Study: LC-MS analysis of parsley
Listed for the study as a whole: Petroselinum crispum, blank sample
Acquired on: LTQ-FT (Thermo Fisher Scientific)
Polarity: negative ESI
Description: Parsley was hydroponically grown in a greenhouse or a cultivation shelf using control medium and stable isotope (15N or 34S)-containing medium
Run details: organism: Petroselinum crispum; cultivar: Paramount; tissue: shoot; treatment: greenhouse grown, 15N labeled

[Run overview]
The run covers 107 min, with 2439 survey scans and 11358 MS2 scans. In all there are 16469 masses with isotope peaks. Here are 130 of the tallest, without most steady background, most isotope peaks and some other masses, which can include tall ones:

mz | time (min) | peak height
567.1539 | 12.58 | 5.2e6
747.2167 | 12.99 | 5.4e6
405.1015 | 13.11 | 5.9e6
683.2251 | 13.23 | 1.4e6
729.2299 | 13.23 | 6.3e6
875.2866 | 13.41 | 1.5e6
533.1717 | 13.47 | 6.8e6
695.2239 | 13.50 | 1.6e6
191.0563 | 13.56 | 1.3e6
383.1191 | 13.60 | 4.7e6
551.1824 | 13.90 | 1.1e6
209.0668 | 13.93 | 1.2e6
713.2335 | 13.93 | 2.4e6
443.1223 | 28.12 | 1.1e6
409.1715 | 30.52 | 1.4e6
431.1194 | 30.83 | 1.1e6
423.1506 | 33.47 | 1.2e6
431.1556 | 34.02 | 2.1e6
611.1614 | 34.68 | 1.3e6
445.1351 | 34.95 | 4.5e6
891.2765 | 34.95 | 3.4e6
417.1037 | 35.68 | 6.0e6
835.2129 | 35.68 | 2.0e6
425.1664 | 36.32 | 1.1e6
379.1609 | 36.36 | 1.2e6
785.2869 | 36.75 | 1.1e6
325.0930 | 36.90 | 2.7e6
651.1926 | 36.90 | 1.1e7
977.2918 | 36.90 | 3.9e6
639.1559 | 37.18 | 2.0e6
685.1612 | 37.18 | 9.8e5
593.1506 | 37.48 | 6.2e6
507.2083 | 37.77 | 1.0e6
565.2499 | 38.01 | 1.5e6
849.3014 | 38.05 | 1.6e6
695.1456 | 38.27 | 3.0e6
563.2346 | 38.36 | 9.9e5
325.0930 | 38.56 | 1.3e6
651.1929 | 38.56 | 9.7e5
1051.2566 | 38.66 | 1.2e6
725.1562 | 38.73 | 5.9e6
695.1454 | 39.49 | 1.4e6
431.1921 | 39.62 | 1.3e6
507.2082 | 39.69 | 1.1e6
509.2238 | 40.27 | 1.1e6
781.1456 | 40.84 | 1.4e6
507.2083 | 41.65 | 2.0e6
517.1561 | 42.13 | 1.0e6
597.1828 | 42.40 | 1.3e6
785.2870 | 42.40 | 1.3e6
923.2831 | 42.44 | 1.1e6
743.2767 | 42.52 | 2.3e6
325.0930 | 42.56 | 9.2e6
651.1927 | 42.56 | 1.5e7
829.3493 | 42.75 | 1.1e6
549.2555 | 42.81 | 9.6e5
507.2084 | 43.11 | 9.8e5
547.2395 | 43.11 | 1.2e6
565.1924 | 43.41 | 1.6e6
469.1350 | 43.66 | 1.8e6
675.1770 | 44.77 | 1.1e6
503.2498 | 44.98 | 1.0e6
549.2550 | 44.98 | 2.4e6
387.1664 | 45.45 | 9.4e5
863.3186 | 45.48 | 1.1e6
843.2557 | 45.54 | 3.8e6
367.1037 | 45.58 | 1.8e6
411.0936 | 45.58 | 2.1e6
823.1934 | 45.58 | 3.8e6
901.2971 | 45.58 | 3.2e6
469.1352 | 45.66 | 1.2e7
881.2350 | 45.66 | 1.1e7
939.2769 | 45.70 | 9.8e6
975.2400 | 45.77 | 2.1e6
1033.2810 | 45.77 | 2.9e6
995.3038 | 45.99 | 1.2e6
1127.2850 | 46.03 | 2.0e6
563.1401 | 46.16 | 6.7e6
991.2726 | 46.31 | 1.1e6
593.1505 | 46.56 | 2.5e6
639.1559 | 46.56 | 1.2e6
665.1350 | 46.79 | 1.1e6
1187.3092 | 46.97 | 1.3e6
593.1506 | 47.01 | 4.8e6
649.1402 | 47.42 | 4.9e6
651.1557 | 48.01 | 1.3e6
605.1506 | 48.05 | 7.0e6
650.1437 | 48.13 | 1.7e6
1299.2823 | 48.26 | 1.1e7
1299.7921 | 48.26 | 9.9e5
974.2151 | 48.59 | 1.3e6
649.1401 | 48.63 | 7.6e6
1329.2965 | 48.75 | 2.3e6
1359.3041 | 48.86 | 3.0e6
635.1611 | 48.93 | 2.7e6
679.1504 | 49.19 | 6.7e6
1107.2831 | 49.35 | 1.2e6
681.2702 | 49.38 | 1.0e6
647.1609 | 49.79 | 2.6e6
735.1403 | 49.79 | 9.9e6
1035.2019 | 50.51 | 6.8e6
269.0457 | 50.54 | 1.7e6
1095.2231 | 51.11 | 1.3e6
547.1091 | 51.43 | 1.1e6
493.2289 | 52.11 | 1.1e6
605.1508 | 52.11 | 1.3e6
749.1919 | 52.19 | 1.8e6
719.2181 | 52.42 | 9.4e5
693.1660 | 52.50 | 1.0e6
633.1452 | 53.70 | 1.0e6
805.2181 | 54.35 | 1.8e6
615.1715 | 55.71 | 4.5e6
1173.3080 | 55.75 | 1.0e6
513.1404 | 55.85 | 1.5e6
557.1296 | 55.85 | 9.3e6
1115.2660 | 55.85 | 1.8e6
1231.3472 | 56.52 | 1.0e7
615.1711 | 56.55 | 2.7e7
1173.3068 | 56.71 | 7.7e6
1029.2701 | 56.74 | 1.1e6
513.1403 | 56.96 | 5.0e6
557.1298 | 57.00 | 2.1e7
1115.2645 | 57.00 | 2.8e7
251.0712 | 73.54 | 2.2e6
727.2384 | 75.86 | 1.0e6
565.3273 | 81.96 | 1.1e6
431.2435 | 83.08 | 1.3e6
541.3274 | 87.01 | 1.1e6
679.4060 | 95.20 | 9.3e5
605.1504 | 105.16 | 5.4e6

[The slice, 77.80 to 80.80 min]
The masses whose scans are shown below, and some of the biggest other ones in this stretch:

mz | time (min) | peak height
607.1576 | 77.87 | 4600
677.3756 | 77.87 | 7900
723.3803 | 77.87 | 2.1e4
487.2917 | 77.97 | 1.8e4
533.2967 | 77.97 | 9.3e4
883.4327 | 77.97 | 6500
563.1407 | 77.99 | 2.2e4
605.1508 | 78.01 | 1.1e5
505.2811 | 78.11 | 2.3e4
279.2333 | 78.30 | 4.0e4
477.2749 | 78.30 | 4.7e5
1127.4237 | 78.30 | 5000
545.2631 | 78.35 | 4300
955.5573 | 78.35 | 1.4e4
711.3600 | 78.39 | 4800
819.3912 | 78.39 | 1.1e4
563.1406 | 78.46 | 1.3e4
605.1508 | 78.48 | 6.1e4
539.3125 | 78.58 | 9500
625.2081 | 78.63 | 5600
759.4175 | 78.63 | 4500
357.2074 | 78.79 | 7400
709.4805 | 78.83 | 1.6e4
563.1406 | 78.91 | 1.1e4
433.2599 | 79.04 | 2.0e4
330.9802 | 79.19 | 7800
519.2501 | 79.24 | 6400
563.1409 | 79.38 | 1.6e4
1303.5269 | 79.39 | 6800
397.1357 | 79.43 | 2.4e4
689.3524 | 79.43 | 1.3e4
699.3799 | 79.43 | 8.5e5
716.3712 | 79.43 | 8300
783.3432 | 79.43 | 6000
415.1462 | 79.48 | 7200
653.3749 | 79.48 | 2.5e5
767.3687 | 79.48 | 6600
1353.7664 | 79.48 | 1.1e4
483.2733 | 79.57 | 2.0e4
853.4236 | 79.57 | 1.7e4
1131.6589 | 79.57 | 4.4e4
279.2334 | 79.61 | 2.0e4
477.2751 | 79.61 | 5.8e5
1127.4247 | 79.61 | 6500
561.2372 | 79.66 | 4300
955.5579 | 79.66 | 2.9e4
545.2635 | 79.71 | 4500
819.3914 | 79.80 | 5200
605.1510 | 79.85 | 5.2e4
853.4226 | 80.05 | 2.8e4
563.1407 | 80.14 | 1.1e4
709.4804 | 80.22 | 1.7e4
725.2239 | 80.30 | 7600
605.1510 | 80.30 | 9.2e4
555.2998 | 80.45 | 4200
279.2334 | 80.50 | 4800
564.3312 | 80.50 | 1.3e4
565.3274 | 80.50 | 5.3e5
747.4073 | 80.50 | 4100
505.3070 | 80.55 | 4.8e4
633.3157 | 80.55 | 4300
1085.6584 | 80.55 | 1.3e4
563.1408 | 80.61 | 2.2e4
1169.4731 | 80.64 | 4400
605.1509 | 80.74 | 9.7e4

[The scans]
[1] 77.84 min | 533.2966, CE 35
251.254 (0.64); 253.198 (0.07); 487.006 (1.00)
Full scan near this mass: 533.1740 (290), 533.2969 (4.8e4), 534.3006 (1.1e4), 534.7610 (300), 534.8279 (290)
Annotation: The ion is C26H45O11-. This ion alone may not settle the call. Some main peaks are unassigned, so the spectrum may be mixed.

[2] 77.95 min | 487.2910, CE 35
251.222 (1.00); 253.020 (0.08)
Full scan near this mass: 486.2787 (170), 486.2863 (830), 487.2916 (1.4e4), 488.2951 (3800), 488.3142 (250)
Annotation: Tentative composition C25H43O9-. This scan alone may not settle the call. Some main peaks are unassigned, so the spectrum may be mixed.

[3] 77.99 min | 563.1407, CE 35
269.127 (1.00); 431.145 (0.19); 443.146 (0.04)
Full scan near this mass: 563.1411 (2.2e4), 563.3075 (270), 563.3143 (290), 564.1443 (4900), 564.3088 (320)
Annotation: The ion is C26H27O14-. This scan alone may not settle the call.

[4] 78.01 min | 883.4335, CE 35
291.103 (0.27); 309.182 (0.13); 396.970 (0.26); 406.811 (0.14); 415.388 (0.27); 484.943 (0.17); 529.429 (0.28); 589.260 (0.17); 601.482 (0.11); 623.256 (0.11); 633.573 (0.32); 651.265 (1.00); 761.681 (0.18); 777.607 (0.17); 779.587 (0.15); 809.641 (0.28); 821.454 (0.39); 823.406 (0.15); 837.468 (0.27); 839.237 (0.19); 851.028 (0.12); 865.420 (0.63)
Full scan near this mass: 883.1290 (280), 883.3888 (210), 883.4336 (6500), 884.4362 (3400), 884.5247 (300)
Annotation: Tentative composition C44H67O18-.

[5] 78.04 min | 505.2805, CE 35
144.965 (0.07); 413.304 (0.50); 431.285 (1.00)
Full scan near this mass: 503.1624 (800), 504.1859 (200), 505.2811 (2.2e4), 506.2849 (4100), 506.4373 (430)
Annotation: Tentative composition C28H41O8-. This scan alone may not settle the call. Some main peaks are unassigned, so the spectrum may be mixed.

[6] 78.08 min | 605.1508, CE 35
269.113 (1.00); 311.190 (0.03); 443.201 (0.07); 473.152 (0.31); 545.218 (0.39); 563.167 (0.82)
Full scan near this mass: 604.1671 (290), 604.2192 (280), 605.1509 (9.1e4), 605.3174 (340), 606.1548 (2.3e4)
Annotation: Tentative composition C28H29O15-. This scan alone may not settle the call. Some main peaks are unassigned, so the spectrum may be mixed.

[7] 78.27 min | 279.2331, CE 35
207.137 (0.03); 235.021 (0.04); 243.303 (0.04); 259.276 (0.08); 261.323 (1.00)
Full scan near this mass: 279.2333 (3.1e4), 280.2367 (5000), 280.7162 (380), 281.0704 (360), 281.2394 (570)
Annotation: Tentative composition C18H31O2-. Some main peaks are unassigned, so the spectrum may be mixed.

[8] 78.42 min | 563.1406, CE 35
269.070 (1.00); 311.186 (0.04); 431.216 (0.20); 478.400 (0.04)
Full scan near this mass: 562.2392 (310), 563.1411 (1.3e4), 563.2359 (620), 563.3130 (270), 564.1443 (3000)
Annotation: The ion is C26H27O14-. This scan alone may not settle the call. Some main peaks are unassigned, so the spectrum may be mixed.

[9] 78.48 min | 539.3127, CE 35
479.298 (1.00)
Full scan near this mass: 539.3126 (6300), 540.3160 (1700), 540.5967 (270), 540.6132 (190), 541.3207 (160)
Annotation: Tentative composition C31H43N2O6-. This scan alone may not settle the call. Some main peaks are unassigned, so the spectrum may be mixed.

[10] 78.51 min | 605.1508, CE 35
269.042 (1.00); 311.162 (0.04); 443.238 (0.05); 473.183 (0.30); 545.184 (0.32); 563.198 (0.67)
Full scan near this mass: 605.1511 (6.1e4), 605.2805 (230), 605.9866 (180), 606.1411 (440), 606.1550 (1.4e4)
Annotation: The ion is C28H29O15-.

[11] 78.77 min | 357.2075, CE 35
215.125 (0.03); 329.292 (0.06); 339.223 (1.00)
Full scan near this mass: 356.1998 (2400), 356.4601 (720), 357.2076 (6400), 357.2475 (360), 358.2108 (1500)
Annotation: Tentative composition C22H29O4-. This scan alone may not settle the call. Some main peaks are unassigned, so the spectrum may be mixed.

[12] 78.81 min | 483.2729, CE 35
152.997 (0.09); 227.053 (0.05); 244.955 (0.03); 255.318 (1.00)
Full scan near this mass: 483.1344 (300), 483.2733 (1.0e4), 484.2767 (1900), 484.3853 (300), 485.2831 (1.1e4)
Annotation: Tentative composition C22H44O9P-. This scan alone may not settle the call. Some main peaks are unassigned, so the spectrum may be mixed.

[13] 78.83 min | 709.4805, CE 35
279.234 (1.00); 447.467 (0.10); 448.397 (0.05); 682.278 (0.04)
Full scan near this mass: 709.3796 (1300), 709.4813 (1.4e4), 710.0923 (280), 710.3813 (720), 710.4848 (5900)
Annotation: C40H70O8P-; most likely C40H71O8P as [M-H]-. No structure assigned.
Structure candidates for C40H71O8P [M-H]-, most likely first:
- CCCCC=CCC=CCCCCCCCC(=O)OCC(COP(=O)(O)OCC)OC(=O)CCCCCCCC=CCC=CCCCCC, p=11%
- CCCCCC=CCC=CCCCCCCCC(=O)OCC(COP(=O)(O)OC)OC(=O)CCCCCCCC=CCC=CCCCCC, p=6%
- CCCC=CCC=CCCCCCCCC(=O)OCC(COP(=O)(O)OCCC)OC(=O)CCCCCCCC=CCC=CCCCCC, p=4%
- other, p=79%
Annotated peaks:
- 279.234 = C18H31O2-

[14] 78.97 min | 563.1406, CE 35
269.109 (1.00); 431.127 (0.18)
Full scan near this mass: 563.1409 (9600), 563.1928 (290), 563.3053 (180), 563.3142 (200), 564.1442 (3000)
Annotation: The ion is C26H27O14-. This scan alone may not settle the call. Some main peaks are unassigned, so the spectrum may be mixed.

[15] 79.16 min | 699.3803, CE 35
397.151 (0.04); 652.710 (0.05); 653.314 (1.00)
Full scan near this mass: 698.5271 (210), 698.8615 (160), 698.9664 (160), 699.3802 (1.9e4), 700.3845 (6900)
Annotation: Precursor ion composition C35H49F2N8O5-; no structure assigned.
Annotated peaks:
- 653.314 = C33H41F2N7O5-•
- 397.151 = C20H21N4O5-

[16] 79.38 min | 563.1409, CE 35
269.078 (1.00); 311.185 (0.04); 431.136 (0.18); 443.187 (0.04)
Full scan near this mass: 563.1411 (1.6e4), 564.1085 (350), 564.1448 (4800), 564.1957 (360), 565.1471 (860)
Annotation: Tentative composition C26H27O14-. This scan alone may not settle the call. Some main peaks are unassigned, so the spectrum may be mixed.

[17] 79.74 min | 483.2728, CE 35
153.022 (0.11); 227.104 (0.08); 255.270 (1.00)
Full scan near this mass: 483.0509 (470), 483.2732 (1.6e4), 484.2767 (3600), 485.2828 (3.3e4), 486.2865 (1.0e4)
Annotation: Tentatively the lipid LPG 16:0 (C22H45O9P, [M-H]-). This scan alone may not settle the call.
Annotated peaks:
- 255.270 = C17H35O-

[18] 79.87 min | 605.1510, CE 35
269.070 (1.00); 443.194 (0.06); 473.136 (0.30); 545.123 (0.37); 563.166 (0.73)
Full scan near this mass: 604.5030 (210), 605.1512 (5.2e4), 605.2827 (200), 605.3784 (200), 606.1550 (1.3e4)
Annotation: The ion is C28H29O15-. This scan alone may not settle the call. Some main peaks are unassigned, so the spectrum may be mixed.

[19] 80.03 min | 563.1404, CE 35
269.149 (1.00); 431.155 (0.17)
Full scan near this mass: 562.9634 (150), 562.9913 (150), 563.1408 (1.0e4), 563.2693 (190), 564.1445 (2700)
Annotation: The ion is C26H27O14-. This scan alone may not settle the call. Some main peaks are unassigned, so the spectrum may be mixed.

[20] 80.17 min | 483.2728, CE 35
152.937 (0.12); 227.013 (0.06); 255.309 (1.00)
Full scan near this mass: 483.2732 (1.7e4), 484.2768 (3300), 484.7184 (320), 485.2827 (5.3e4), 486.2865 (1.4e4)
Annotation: Tentative composition C22H44O9P-. Some main peaks are unassigned, so the spectrum may be mixed.

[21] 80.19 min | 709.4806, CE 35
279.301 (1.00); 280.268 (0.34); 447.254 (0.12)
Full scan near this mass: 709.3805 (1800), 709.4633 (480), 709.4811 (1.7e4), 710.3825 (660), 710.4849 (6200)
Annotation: Tentative composition C40H70O8P-. This scan alone may not settle the call. Some main peaks are unassigned, so the spectrum may be mixed.

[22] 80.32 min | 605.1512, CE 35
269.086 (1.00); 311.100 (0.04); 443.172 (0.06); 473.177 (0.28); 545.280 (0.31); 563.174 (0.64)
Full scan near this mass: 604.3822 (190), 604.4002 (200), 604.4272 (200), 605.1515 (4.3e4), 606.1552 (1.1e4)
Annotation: Tentative composition C28H29O15-. This scan alone may not settle the call.

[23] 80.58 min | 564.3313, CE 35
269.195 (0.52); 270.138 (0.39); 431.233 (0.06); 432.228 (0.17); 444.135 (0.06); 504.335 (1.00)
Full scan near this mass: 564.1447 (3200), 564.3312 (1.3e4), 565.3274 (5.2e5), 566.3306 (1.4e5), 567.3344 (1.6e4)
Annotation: Tentative composition C27H51NO9P-. This scan alone may not settle the call.

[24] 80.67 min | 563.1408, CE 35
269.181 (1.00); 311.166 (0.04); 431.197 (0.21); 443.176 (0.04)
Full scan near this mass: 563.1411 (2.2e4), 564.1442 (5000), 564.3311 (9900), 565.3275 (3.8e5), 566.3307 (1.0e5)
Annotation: Tentative composition C26H27O14-. This scan alone may not settle the call. Some main peaks are unassigned, so the spectrum may be mixed.

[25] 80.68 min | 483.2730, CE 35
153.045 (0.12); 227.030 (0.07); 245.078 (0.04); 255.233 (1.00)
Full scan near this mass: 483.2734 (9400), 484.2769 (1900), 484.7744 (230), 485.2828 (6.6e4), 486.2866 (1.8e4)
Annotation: Tentatively the lipid LPG 16:0 (C22H45O9P, [M-H]-).
Annotated peaks:
- 255.233 = C16H31O2-

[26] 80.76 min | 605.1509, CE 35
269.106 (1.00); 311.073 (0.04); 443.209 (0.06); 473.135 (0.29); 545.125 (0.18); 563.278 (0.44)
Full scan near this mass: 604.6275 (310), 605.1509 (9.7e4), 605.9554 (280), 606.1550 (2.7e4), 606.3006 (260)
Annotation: Tentative composition C28H29O15-. This scan alone may not settle the call.

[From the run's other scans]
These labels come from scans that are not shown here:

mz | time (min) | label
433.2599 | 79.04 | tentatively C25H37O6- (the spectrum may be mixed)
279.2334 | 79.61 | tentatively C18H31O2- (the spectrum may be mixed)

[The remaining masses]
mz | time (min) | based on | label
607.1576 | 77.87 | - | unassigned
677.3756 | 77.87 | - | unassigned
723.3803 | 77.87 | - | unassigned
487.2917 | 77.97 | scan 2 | tentatively C25H43O9- (the spectrum may be mixed)
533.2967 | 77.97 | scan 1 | probably C26H45O11- (the spectrum may be mixed)
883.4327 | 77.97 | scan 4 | tentatively C44H67O18-
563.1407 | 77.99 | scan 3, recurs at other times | probably C26H27O14- (perhaps background, or a peak's tail)
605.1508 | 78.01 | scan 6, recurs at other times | tentatively C28H29O15- (the spectrum may be mixed) (perhaps background, or a peak's tail)
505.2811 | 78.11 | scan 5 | tentatively C28H41O8- (the spectrum may be mixed)
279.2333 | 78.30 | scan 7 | tentatively C18H31O2- (the spectrum may be mixed)
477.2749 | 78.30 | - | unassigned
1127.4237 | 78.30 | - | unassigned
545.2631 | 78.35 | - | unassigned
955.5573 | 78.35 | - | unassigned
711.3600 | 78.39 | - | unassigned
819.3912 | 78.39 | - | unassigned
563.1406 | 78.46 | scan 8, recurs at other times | probably C26H27O14- (the spectrum may be mixed) (perhaps background, or a peak's tail)
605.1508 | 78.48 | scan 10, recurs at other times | probably C28H29O15- (perhaps background, or a peak's tail)
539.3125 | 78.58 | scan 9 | tentatively C31H43N2O6- (the spectrum may be mixed)
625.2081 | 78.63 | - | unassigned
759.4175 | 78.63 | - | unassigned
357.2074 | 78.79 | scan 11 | tentatively C22H29O4- (the spectrum may be mixed)
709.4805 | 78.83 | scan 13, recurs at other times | probably C40H71O8P [M-H]- (perhaps background, or a peak's tail)
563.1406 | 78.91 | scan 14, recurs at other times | probably C26H27O14- (the spectrum may be mixed) (perhaps background, or a peak's tail)
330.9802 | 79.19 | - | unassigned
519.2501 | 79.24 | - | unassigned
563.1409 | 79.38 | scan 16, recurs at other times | tentatively C26H27O14- (the spectrum may be mixed) (perhaps background, or a peak's tail)
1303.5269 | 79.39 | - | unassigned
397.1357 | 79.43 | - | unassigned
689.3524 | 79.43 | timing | probably [M+Cl]- of the molecule that gives 699.3799 (C34H48F2N8O3)
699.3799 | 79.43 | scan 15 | C35H49F2N8O5-, which with 653.3749, 689.3524, 716.3712 and 767.3687 fits [M+HCOO]- of C34H48F2N8O3
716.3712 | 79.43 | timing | probably [M+NO3]- of the molecule that gives 699.3799 (C34H48F2N8O3)
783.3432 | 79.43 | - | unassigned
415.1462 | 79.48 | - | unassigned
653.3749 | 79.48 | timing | probably [M-H]- of the molecule that gives 699.3799 (C34H48F2N8O3)
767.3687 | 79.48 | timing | probably [M+HCOO+HCOONa]- of the molecule that gives 699.3799 (C34H48F2N8O3)
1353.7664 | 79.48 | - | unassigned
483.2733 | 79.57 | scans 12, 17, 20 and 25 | tentatively LPG 16:0, C22H45O9P [M-H]-
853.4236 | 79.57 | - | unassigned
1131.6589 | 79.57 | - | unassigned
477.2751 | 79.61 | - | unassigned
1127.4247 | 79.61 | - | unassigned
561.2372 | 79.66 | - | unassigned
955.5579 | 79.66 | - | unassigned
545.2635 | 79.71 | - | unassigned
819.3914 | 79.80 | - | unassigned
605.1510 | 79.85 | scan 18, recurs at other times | probably C28H29O15- (the spectrum may be mixed) (perhaps background, or a peak's tail)
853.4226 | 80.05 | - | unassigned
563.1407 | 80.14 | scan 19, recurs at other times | probably C26H27O14- (the spectrum may be mixed) (perhaps background, or a peak's tail)
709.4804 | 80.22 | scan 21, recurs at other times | tentatively C40H70O8P- (the spectrum may be mixed) (perhaps background, or a peak's tail)
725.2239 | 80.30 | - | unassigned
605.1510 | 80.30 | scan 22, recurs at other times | tentatively C28H29O15- (perhaps background, or a peak's tail)
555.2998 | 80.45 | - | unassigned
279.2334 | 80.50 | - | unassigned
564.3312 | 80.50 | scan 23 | tentatively C27H51NO9P-
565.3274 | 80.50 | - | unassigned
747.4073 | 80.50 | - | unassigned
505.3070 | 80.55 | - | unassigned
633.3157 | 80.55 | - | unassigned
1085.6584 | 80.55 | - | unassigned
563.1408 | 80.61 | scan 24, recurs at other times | tentatively C26H27O14- (the spectrum may be mixed) (perhaps background, or a peak's tail)
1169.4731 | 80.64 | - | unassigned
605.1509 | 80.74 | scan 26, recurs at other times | tentatively C28H29O15- (perhaps background, or a peak's tail)

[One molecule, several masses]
- At 79.43 min, 5 masses probably come from one molecule, C34H48F2N8O3: 699.3799 [M+HCOO]-, 653.3749 [M-H]-, 689.3524 [M+Cl]-, 716.3712 [M+NO3]- and 767.3687 [M+HCOO+HCOONa]-.